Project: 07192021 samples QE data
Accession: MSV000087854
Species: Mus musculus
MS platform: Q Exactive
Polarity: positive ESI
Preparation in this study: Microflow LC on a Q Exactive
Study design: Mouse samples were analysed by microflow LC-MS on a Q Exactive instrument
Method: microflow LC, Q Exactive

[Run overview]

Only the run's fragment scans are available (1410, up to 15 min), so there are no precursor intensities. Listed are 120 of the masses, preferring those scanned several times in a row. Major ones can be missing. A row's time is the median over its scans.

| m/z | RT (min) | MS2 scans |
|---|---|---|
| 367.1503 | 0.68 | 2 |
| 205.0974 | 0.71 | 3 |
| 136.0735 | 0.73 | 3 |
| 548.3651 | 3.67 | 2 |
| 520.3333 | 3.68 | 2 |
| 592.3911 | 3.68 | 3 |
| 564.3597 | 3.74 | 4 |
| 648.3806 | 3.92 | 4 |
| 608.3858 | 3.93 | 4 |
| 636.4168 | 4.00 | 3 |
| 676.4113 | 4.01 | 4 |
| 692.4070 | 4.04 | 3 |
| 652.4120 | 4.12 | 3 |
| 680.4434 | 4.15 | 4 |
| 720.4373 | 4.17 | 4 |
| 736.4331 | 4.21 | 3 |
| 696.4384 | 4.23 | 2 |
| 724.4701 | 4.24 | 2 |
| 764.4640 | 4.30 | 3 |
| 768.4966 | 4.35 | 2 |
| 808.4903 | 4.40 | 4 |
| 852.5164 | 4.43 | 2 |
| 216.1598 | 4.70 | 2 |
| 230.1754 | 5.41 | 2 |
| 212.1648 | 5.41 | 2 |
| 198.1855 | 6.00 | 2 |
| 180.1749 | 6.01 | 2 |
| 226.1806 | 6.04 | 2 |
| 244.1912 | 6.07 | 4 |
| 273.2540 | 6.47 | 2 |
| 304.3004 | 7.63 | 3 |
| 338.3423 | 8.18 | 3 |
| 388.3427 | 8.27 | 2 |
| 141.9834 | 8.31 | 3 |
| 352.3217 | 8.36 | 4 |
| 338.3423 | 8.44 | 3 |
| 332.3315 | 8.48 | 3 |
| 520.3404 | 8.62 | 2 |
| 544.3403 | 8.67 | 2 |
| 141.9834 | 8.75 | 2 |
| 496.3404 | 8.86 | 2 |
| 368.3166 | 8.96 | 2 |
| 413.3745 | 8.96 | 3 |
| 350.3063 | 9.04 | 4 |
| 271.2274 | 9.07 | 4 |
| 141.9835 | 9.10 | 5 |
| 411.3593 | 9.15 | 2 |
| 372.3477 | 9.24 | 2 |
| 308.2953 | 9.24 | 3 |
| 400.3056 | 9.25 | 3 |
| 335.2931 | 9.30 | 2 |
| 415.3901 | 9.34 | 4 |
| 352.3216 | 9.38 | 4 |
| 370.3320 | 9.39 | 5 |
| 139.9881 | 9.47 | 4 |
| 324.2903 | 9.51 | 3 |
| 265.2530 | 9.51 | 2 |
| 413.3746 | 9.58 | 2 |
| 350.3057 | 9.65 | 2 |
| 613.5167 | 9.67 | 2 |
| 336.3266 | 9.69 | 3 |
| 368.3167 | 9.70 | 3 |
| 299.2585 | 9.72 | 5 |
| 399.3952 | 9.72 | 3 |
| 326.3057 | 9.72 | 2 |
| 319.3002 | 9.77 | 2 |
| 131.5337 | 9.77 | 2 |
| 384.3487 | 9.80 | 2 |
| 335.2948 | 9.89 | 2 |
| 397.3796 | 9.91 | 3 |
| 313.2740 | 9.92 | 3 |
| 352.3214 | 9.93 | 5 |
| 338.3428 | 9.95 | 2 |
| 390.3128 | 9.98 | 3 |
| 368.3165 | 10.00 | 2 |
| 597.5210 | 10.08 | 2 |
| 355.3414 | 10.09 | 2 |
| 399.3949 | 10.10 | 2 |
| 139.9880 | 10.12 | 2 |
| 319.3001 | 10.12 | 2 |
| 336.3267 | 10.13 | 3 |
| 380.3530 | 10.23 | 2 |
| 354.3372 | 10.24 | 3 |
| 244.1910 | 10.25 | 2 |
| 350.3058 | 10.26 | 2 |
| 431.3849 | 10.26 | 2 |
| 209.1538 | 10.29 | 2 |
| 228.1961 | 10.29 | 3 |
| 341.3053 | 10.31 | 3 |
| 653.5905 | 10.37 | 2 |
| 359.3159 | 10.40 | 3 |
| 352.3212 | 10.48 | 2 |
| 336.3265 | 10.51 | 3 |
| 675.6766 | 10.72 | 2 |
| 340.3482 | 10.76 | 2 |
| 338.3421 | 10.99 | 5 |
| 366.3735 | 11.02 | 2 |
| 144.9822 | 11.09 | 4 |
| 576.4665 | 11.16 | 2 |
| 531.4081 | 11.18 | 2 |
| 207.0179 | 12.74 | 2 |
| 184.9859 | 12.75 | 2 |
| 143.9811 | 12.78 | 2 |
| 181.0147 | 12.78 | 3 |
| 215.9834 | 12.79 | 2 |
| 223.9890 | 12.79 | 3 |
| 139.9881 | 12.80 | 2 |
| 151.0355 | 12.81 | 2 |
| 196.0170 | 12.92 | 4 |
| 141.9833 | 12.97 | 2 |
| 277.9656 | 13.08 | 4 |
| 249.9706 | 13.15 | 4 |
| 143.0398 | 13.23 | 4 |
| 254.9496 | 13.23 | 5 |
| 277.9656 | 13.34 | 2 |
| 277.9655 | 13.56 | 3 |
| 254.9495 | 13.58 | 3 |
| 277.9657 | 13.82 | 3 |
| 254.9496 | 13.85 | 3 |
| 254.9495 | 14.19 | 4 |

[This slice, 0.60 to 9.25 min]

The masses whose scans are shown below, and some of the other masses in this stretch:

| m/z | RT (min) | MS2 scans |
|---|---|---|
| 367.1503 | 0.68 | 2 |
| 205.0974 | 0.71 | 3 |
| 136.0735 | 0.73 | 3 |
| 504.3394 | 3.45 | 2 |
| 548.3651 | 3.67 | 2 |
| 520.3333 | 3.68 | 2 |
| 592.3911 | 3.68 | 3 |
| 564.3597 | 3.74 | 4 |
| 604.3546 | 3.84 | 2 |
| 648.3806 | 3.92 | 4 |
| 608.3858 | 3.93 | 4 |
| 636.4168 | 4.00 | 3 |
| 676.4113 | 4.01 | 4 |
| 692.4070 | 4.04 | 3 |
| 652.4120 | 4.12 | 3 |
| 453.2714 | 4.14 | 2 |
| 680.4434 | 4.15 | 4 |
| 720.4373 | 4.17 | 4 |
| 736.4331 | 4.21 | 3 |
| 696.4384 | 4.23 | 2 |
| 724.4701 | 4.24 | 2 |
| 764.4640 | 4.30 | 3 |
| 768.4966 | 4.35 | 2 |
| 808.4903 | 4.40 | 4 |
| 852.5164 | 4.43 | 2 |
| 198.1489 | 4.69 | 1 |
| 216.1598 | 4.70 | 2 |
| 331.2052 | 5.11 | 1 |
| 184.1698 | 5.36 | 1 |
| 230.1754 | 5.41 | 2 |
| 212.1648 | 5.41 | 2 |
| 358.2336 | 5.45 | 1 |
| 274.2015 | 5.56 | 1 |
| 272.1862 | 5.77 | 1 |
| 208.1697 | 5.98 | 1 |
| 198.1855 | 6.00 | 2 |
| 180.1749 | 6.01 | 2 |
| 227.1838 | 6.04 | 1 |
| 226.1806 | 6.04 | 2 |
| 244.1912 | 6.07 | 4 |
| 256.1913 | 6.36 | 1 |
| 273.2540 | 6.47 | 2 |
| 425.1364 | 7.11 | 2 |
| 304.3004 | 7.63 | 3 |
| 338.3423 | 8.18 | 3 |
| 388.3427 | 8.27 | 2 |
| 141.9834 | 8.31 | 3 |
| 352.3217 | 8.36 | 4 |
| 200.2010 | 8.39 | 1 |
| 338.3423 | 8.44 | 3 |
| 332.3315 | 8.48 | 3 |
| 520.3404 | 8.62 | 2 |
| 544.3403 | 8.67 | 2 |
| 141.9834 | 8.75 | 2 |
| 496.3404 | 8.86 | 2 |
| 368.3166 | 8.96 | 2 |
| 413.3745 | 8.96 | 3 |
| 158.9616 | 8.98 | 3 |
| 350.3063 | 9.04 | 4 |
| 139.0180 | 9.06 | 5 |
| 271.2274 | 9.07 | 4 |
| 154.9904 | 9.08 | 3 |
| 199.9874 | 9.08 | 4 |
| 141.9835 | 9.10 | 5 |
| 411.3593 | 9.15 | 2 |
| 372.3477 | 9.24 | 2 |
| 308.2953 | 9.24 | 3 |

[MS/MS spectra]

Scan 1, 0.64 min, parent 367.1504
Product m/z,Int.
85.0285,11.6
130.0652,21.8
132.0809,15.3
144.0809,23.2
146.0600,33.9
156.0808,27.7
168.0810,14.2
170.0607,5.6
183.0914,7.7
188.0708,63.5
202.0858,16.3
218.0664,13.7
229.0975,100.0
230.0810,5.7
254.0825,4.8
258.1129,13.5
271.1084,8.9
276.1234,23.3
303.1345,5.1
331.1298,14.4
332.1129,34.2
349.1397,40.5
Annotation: Level 3: C17H22N2O7 | [M+H]+ | 1-beta-D-Glucopyranosyl-L-tryptophan or isomer | c1cccc2c(CC(N)C(=O)O)cn(C3OC(CO)C(O)C(O)C3O)c12. Class: Nucleosides, nucleotides, and analogues > Nucleoside and nucleotide analogues.
Peak assignments:
  85.0285 C4H5O2+
  130.0652 C9H8N+
  132.0809 C9H10N+
  144.0809 C10H10N+
  146.0600 C9H8NO+
  156.0808 C11H10N+
  168.0810 C12H10N+
  170.0607 C11H8NO+
  183.0914 C12H11N2+
  188.0708 C11H10NO2+
  202.0858 C12H12NO2+
  218.0664 C8H12NO6+
  229.0975 C13H13N2O2+
  230.0810 C13H12NO3+
  258.1129 C15H16NO3+
  276.1234 C15H18NO4+ loss of C2H5NO3
  303.1345 C16H19N2O4+ loss of CH2O2 + H2O
  332.1129 C17H18NO6+ loss of H2O + NH3

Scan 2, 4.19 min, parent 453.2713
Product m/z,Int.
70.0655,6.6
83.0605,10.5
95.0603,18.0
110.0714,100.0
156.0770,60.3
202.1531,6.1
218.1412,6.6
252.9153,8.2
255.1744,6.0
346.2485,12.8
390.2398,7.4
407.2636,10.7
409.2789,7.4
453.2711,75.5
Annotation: Likely formula C22H36N4O6 ([M+H]+, ion C22H37N4O6+). Estimated probability 0.96.
Peak assignments:
  70.0655 C4H8N+
  83.0605 C4H7N2+
  95.0603 C5H7N2+
  110.0714 C5H8N3+
  156.0770 C6H10N3O2+
  255.1744 C18H23O+
  346.2485 C20H32N3O2+
  390.2398 C21H32N3O4+ loss of CH5NO2
  453.2711 C22H37N4O6+ precursor

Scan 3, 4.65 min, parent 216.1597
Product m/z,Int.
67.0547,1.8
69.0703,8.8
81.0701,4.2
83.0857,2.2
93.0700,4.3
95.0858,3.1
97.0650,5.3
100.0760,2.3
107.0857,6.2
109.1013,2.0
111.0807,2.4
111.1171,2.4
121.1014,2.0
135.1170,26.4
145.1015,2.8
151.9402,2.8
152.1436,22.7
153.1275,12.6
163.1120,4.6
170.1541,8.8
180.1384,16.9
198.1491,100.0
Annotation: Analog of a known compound (CCCC(C)CC(CN)CC(=O)O); mass difference +27.9949, +CO. That gives C11H21NO3 ([M+H]+). The link is tentative.
Peak assignments:
  67.0547 C5H7+
  69.0703 C5H9+
  81.0701 C6H9+
  83.0857 C6H11+
  93.0700 C7H9+
  95.0858 C7H11+
  97.0650 C6H9O+
  100.0760 C5H10NO+
  107.0857 C8H11+
  109.1013 C8H13+
  111.0807 C7H11O+
  111.1171 C8H15+
  135.1170 C10H15+
  152.1436 C10H18N+ loss of CH2O2 + H2O
  153.1275 C10H17O+ loss of CH5NO2
  163.1120 C11H15O+ loss of 2 H2O + NH3
  170.1541 C10H20NO+ loss of CH2O2
  180.1384 C11H18NO+ loss of 2 H2O
  198.1491 C11H20NO2+ loss of H2O

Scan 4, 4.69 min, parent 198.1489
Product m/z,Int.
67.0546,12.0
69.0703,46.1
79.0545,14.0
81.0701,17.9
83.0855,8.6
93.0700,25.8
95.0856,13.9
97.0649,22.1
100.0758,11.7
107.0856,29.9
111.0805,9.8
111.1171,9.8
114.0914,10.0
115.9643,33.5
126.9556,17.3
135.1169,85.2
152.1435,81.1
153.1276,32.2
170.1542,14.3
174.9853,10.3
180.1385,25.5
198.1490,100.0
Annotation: Appears at about the same time as scan 3, and the two masses fit one molecule, C11H21NO3, as [M+H]+ there and [M+H-H2O]+ here. That would make the ion C11H20NO2+.
Peak assignments:
  67.0546 C5H7+
  69.0703 C5H9+
  79.0545 C6H7+
  81.0701 C6H9+
  83.0855 C6H11+
  93.0700 C7H9+
  95.0856 C7H11+
  97.0649 C6H9O+
  100.0758 C5H10NO+ loss of C6H10O
  107.0856 C8H11+ loss of C3H9NO2
  111.0805 C7H11O+ loss of C4H9NO
  111.1171 C8H15+ loss of C3H5NO2
  114.0914 C6H12NO+ loss of C5H8O
  135.1169 C10H15+ loss of CH5NO2
  152.1435 C10H18N+ loss of CH2O2
  153.1276 C10H17O+ loss of CH3NO
  170.1542 C10H20NO+ loss of CO
  180.1385 C11H18NO+ loss of H2O
  198.1490 C11H20NO2+ precursor

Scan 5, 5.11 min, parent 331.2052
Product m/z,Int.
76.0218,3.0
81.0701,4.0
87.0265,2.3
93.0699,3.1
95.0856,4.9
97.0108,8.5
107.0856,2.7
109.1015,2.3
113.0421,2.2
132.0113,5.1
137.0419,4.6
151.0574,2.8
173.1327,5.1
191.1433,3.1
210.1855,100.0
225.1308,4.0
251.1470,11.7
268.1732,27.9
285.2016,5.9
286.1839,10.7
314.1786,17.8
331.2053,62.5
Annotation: The ion is C16H31N2O3S+. Estimated probability 0.96. Class: Carboxylic acids and derivatives.
Peak assignments:
  81.0701 C6H9+
  95.0856 C7H11+
  97.0108 C5H5S+
  132.0113 C4H6NO2S+
  137.0419 C8H9S+
  173.1327 C13H17+
  210.1855 C13H24NO+
  251.1470 C15H23OS+
  268.1732 C15H26NOS+ loss of CH5NO2
  286.1839 C15H28NO2S+ loss of CH3NO
  314.1786 C16H28NO3S+ loss of NH3
  331.2053 C16H31N2O3S+ precursor

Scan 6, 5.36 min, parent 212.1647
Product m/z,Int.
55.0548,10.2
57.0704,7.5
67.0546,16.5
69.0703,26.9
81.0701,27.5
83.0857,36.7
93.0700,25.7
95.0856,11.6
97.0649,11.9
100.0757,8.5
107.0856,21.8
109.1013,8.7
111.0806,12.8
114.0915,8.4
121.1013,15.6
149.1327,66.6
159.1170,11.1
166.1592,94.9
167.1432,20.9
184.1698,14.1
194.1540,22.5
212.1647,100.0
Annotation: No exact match. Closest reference: Dodecanedioic acid, O=C(O)CCCCCCCCCCC(=O)O ([M+H-H2O]+ 213.1485), shifted by -0.9840 (+HN -O). Ion formula C12H22NO2+. The formula is firmer than the structure.
Peak assignments:
  55.0548 C4H7+
  57.0704 C4H9+
  67.0546 C5H7+
  69.0703 C5H9+
  81.0701 C6H9+
  83.0857 C6H11+
  93.0700 C7H9+
  95.0856 C7H11+
  97.0649 C6H9O+
  107.0856 C8H11+
  109.1013 C8H13+
  111.0806 C7H11O+
  114.0915 C6H12NO+ loss of C6H10O
  121.1013 C9H13+ loss of C3H9NO2
  149.1327 C11H17+ loss of CH5NO2
  159.1170 C12H15+ loss of 2 H2O + NH3
  166.1592 C11H20N+ loss of CH2O2
  167.1432 C11H19O+ loss of CH3NO
  212.1647 C12H22NO2+ precursor

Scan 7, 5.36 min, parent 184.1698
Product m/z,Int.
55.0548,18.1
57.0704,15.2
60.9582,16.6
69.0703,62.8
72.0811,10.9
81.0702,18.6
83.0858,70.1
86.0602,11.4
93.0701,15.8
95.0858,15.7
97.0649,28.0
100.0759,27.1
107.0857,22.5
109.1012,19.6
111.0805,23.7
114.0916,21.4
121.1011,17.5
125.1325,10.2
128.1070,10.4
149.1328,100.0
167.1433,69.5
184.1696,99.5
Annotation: The ion is C11H22NO+. Estimated probability 0.99.
Peak assignments:
  55.0548 C4H7+
  57.0704 C4H9+
  69.0703 C5H9+
  72.0811 C4H10N+
  81.0702 C6H9+
  83.0858 C6H11+
  86.0602 C4H8NO+ loss of C7H14
  93.0701 C7H9+
  95.0858 C7H11+ loss of C4H11NO
  97.0649 C6H9O+ loss of C5H13N
  100.0759 C5H10NO+ loss of C6H12
  107.0857 C8H11+
  109.1012 C8H13+ loss of C3H9NO
  111.0805 C7H11O+ loss of C4H11N
  114.0916 C6H12NO+ loss of C5H10
  121.1011 C9H13+
  125.1325 C9H17+ loss of C2H5NO
  128.1070 C7H14NO+ loss of C4H8
  149.1328 C11H17+ loss of H2O + NH3
  167.1433 C11H19O+ loss of NH3
  184.1696 C11H22NO+ precursor
Chance of each structure for C11H23NO2 [M+H-H2O]+:
  3-hydroxyundecanamide, CCCCCCCCC(O)CC(N)=O (23%)
  not listed (77%)

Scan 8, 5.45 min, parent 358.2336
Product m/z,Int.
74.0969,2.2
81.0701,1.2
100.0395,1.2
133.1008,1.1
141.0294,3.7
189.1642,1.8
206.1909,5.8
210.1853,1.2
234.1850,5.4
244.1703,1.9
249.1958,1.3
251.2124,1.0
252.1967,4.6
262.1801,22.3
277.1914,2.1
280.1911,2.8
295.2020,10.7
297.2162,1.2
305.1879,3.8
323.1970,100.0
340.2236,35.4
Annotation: Formula only (level 4): C17H31N3O5, [M+H]+.
Peak assignments:
  206.1909 C14H24N+
  234.1850 C15H24NO+
  252.1967 C15H26NO2+
  262.1801 C16H24NO2+
  295.2020 C16H27N2O3+ loss of CH5NO2
  323.1970 C17H27N2O4+ loss of H2O + NH3
  340.2236 C17H30N3O4+ loss of H2O

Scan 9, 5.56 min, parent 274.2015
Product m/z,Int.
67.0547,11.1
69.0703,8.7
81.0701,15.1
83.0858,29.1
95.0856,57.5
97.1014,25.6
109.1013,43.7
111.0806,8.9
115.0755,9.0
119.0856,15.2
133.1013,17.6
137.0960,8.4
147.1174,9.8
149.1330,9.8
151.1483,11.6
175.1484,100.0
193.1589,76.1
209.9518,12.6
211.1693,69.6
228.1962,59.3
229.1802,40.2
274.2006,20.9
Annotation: The ion is C14H28NO4+. Estimated probability 1.00.
Peak assignments:
  67.0547 C5H7+
  69.0703 C5H9+
  81.0701 C6H9+
  83.0858 C6H11+
  95.0856 C7H11+
  97.1014 C7H13+
  109.1013 C8H13+
  111.0806 C7H11O+
  115.0755 C6H11O2+
  119.0856 C9H11+
  133.1013 C10H13+
  137.0960 C9H13O+
  147.1174 C11H15+
  149.1330 C11H17+
  151.1483 C11H19+
  175.1484 C13H19+
  193.1589 C13H21O+
  211.1693 C13H23O2+ loss of CH5NO2
  228.1962 C13H26NO2+ loss of CH2O2
  229.1802 C13H25O3+ loss of CH3NO
  274.2006 C14H28NO4+ precursor

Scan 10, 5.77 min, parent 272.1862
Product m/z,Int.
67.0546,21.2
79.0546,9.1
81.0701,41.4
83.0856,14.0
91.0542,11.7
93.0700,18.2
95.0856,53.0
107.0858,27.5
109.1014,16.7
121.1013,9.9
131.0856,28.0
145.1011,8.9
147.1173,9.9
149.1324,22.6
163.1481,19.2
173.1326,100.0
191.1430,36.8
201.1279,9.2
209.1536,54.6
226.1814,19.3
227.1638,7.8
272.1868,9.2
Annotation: The ion is C14H26NO4+. Estimated probability 1.00.
Peak assignments:
  67.0546 C5H7+
  79.0546 C6H7+
  81.0701 C6H9+
  83.0856 C6H11+
  91.0542 C7H7+
  93.0700 C7H9+
  95.0856 C7H11+
  107.0858 C8H11+
  109.1014 C8H13+
  121.1013 C9H13+
  131.0856 C10H11+
  145.1011 C11H13+
  147.1173 C11H15+
  149.1324 C11H17+
  163.1481 C12H19+
  173.1326 C13H17+
  191.1430 C13H19O+
  201.1279 C14H17O+
  209.1536 C13H21O2+ loss of CH5NO2
  226.1814 C13H24NO2+ loss of CH2O2
  227.1638 C13H23O3+ loss of CH3NO
  272.1868 C14H26NO4+ precursor

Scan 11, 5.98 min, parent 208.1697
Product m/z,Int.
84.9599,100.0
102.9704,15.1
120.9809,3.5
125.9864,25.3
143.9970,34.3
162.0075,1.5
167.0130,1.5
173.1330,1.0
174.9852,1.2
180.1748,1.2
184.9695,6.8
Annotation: The ion is C13H22NO+. Another ion of the same compound would help confirm this. Much of the strong signal is not assigned to this ion.

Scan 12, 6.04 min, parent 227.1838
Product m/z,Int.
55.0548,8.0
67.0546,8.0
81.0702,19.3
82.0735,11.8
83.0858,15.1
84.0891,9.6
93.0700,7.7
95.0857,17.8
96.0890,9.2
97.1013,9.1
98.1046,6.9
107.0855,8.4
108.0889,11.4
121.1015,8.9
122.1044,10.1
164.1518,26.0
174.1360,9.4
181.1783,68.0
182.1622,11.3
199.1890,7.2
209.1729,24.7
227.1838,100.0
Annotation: The ion is C13H24NO2+. What was isolated is the M+1 isotope of that ion.

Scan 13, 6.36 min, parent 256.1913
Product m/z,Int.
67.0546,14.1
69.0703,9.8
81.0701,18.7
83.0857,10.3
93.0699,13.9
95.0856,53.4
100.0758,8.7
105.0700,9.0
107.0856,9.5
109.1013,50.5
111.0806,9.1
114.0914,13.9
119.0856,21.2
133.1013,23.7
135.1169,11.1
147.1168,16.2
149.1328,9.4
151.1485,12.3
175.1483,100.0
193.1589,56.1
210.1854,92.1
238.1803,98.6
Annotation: Likely formula C14H25NO3 ([M+H]+, ion C14H26NO3+). Estimated probability 0.90.
Peak assignments:
  67.0546 C5H7+
  69.0703 C5H9+
  81.0701 C6H9+
  83.0857 C6H11+
  93.0699 C7H9+
  95.0856 C7H11+
  100.0758 C5H10NO+
  105.0700 C8H9+
  107.0856 C8H11+
  109.1013 C8H13+
  111.0806 C7H11O+
  114.0914 C6H12NO+
  119.0856 C9H11+
  133.1013 C10H13+
  135.1169 C10H15+
  147.1168 C11H15+
  149.1328 C11H17+
  151.1485 C11H19+
  175.1483 C13H19+
  193.1589 C13H21O+ loss of CH5NO2
  210.1854 C13H24NO+ loss of CH2O2
  238.1803 C14H24NO2+ loss of H2O

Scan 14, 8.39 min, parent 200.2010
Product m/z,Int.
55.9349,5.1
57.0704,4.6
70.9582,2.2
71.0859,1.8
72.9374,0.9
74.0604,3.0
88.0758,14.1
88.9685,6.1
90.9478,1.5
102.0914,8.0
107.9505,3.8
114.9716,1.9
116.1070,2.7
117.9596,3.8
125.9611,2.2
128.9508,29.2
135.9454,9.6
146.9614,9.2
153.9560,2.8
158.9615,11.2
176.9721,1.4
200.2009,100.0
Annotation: The ion is C12H26NO+.

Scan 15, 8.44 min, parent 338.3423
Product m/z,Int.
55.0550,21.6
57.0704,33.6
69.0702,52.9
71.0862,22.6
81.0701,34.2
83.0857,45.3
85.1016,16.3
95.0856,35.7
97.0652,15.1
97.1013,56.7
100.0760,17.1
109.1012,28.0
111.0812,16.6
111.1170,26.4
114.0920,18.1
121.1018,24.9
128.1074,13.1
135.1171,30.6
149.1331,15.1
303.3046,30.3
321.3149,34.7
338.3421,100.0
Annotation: Likely formula C22H43NO ([M+H]+, ion C22H44NO+). Estimated probability 0.94.
Peak assignments:
  55.0550 C4H7+
  57.0704 C4H9+
  69.0702 C5H9+
  71.0862 C5H11+
  81.0701 C6H9+
  83.0857 C6H11+
  85.1016 C6H13+
  95.0856 C7H11+
  97.0652 C6H9O+
  97.1013 C7H13+
  100.0760 C5H10NO+
  109.1012 C8H13+
  111.0812 C7H11O+
  111.1170 C8H15+
  114.0920 C6H12NO+
  121.1018 C9H13+
  128.1074 C7H14NO+
  135.1171 C10H15+
  149.1331 C11H17+
  303.3046 C22H39+ loss of H2O + NH3
  321.3149 C22H41O+ loss of NH3
  338.3421 C22H44NO+ precursor

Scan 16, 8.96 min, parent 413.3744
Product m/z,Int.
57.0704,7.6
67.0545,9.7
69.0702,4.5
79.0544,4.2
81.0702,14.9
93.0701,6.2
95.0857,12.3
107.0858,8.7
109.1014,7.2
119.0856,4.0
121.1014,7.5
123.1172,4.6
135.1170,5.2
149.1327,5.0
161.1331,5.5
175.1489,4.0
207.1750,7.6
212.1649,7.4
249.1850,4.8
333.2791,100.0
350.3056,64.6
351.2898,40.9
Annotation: By mass alone: 161.1331 C12H17+, 135.1170 C10H15+, 121.1014 C9H13+, 109.1014 C8H13+, 107.0858 C8H11+, 95.0857 C7H11+, 93.0701 C7H9+, 81.0702 C6H9+, 67.0545 C5H7+, 57.0704 C4H9+. Tentative formulas, best first: C24H49N2O3+ 0.39. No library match.

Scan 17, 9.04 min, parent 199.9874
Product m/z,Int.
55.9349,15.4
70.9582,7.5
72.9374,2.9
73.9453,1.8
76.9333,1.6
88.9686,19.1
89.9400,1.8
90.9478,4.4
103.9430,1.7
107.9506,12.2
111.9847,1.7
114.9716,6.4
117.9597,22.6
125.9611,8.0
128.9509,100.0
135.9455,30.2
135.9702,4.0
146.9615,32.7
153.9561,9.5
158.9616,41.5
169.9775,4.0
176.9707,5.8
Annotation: Likely inorganic or metal-containing ion. Estimated probability 0.80.

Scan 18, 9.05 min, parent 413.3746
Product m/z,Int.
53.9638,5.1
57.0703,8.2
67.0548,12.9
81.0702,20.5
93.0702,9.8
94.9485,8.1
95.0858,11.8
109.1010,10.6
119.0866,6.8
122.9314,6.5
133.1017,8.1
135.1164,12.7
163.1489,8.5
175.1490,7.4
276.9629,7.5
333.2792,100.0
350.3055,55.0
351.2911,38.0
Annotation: Tentative composition C24H49N2O3+. Another ion of the same compound would help confirm this. Much of the strong signal is not assigned to this ion.

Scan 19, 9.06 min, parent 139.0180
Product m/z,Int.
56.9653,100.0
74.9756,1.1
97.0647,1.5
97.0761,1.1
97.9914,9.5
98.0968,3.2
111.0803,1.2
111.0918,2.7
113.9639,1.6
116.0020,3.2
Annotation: Reads as calcium adduct ion (CaC4H7N2O+). This scan alone may not settle the call. Estimated probability 0.90.

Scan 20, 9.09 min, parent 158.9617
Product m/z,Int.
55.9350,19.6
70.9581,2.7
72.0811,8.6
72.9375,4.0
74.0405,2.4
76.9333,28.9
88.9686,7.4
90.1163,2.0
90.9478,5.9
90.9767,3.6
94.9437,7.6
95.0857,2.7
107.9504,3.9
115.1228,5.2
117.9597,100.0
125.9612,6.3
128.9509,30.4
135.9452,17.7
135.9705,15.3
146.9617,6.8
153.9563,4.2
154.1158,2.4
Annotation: Likely salt cluster ion. Estimated probability 0.80.

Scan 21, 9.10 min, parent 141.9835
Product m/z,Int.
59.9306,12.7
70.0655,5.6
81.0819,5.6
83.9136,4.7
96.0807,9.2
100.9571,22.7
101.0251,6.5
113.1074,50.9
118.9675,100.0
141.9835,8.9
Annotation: No confident formula. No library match.

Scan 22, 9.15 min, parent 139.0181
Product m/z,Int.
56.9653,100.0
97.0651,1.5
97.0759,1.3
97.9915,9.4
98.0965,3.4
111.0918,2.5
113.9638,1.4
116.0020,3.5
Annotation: Reads as calcium adduct ion (CaC4H7N2O+). This scan alone may not settle the call. Estimated probability 0.90.

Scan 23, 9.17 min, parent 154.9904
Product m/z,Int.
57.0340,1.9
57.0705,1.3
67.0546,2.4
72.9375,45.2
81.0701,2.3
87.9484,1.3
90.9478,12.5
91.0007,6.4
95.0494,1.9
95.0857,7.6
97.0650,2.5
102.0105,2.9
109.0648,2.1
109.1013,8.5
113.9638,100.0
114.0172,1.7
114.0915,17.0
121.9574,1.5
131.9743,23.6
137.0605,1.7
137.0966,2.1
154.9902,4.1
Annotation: Reads as iron adduct ion (FeC4H7N2O+). Estimated probability 0.96.

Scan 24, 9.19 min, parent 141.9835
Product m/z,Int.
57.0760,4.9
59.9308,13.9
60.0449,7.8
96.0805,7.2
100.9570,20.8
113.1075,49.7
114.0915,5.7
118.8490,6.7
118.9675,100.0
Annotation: No confident formula. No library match.

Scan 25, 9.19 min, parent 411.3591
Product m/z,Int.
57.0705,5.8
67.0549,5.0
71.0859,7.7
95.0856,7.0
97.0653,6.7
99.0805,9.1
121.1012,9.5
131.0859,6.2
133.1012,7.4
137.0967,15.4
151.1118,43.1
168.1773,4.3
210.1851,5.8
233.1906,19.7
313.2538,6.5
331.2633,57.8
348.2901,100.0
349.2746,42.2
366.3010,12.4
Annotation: Tentative composition C24H47N2O3+. Another ion of the same compound would help confirm this. Estimated probability 0.88.
Peak assignments:
  57.0705 C4H9+
  67.0549 C5H7+
  71.0859 C5H11+
  95.0856 C7H11+
  97.0653 C6H9O+
  99.0805 C6H11O+
  121.1012 C9H13+
  131.0859 C10H11+
  133.1012 C10H13+
  137.0967 C9H13O+
  151.1118 C10H15O+
  210.1851 C13H24NO+
  348.2901 C22H38NO2+
  366.3010 C22H40NO3+ loss of C2H7N

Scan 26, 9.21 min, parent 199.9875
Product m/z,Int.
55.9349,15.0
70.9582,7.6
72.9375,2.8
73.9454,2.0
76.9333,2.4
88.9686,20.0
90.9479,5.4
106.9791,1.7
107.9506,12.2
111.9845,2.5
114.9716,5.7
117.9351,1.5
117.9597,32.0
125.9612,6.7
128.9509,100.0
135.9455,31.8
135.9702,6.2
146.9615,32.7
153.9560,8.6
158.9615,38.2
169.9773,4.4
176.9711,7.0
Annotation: Likely inorganic or metal-containing ion. Estimated probability 0.80.

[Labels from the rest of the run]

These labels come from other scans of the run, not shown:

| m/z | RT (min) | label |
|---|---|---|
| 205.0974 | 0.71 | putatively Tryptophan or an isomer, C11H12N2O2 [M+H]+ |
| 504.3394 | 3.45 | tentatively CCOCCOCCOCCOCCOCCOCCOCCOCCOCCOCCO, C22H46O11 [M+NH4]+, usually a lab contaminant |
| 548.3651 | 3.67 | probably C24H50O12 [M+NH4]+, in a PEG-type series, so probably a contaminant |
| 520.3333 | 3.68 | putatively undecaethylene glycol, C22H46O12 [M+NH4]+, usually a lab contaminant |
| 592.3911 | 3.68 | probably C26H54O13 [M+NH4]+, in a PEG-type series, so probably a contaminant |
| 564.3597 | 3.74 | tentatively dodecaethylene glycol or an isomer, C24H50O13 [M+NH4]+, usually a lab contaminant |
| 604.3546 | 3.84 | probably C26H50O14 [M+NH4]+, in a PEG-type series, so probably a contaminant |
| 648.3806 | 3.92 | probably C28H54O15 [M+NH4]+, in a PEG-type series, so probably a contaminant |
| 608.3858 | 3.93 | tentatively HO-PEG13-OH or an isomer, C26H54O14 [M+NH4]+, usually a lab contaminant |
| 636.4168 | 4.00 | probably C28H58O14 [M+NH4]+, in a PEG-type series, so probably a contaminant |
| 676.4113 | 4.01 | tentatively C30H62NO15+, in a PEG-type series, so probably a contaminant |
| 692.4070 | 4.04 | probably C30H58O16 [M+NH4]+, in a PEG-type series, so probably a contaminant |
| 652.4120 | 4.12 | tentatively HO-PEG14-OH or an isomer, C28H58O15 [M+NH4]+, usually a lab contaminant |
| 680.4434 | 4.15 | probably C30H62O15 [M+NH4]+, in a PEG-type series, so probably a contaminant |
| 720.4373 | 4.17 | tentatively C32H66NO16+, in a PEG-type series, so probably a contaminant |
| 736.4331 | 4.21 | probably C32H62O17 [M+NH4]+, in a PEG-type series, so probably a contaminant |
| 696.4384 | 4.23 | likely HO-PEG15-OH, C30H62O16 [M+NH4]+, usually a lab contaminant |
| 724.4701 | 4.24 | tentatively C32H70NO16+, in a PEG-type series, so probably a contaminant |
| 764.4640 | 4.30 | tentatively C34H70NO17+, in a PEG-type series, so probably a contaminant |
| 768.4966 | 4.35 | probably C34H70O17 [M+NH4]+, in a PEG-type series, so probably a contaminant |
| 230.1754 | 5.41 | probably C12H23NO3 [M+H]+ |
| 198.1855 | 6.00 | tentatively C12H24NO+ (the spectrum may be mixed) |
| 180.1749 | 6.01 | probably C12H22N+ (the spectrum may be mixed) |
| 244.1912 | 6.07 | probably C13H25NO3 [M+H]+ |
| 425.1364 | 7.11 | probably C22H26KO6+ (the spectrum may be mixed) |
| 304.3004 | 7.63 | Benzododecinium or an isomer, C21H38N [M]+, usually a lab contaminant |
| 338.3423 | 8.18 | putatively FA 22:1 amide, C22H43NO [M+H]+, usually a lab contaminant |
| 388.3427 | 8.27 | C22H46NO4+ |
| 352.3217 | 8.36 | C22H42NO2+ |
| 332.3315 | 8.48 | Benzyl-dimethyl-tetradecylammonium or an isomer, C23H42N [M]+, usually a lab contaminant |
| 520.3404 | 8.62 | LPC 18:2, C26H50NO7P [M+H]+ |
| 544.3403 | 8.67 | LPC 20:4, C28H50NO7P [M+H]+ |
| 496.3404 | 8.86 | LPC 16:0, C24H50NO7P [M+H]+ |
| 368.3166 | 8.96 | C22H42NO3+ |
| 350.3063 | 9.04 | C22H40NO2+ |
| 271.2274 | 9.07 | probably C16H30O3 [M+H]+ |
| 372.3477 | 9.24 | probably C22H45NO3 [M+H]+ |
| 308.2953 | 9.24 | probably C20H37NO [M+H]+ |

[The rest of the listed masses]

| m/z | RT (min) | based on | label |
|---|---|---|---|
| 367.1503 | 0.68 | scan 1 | tentatively 1-beta-D-Glucopyranosyl-L-tryptophan or an isomer, C17H22N2O7 [M+H]+ |
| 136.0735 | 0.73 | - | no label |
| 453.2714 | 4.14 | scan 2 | probably C22H36N4O6 [M+H]+ |
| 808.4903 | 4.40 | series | probably a PEG-type polymer or detergent, in a series 44.026 Da apart in neutral mass |
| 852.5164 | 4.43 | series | probably a PEG-type polymer or detergent, in a series 44.026 Da apart in neutral mass |
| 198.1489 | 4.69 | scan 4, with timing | probably [M+H-H2O]+ of the molecule that gives 216.1598 (C11H21NO3) |
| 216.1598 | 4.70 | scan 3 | probably C11H21NO3 [M+H]+ |
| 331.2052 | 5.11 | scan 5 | C16H31N2O3S+ |
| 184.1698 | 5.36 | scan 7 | C11H22NO+ |
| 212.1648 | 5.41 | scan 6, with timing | probably [M+H-H2O]+ of the molecule that gives 230.1754 (C12H23NO3) |
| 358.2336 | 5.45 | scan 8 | probably C17H31N3O5 [M+H]+ |
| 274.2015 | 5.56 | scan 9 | C14H28NO4+ |
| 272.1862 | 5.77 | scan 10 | C14H26NO4+ |
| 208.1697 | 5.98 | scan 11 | probably C13H22NO+ (the spectrum may be mixed) |
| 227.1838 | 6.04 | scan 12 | perhaps an isotope peak of C13H24NO2+ |
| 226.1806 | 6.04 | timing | probably [M+H-H2O]+ of the molecule that gives 244.1912 (C13H25NO3) |
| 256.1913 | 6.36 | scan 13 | probably C14H25NO3 [M+H]+ |
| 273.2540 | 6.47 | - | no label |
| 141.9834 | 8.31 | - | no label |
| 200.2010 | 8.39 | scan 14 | probably C12H26NO+ |
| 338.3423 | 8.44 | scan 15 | probably C22H43NO [M+H]+ |
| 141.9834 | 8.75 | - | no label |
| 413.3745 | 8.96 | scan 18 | tentatively C24H49N2O3+ (the spectrum may be mixed) |
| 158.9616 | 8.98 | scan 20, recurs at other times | probably a salt cluster ion (perhaps background, or a peak's tail) |
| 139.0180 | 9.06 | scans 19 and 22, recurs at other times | probably a calcium adduct ion (perhaps background, or a peak's tail) |
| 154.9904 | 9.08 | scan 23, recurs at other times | probably an iron adduct ion (perhaps background, or a peak's tail) |
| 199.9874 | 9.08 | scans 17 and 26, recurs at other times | probably an inorganic or metal-containing ion (perhaps background, or a peak's tail) |
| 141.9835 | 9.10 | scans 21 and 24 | no label |
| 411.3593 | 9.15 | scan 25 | tentatively C24H47N2O3+ |

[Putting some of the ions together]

- At 4.70 min, 2 masses probably come from one molecule, C11H21NO3: 216.1598 [M+H]+ and 198.1489 [M+H-H2O]+.
- At 5.41 min, 2 masses probably come from one molecule, C12H23NO3: 230.1754 [M+H]+ and 212.1648 [M+H-H2O]+.
- At 6.07 min, 2 masses probably come from one molecule, C13H25NO3: 244.1912 [M+H]+ and 226.1806 [M+H-H2O]+.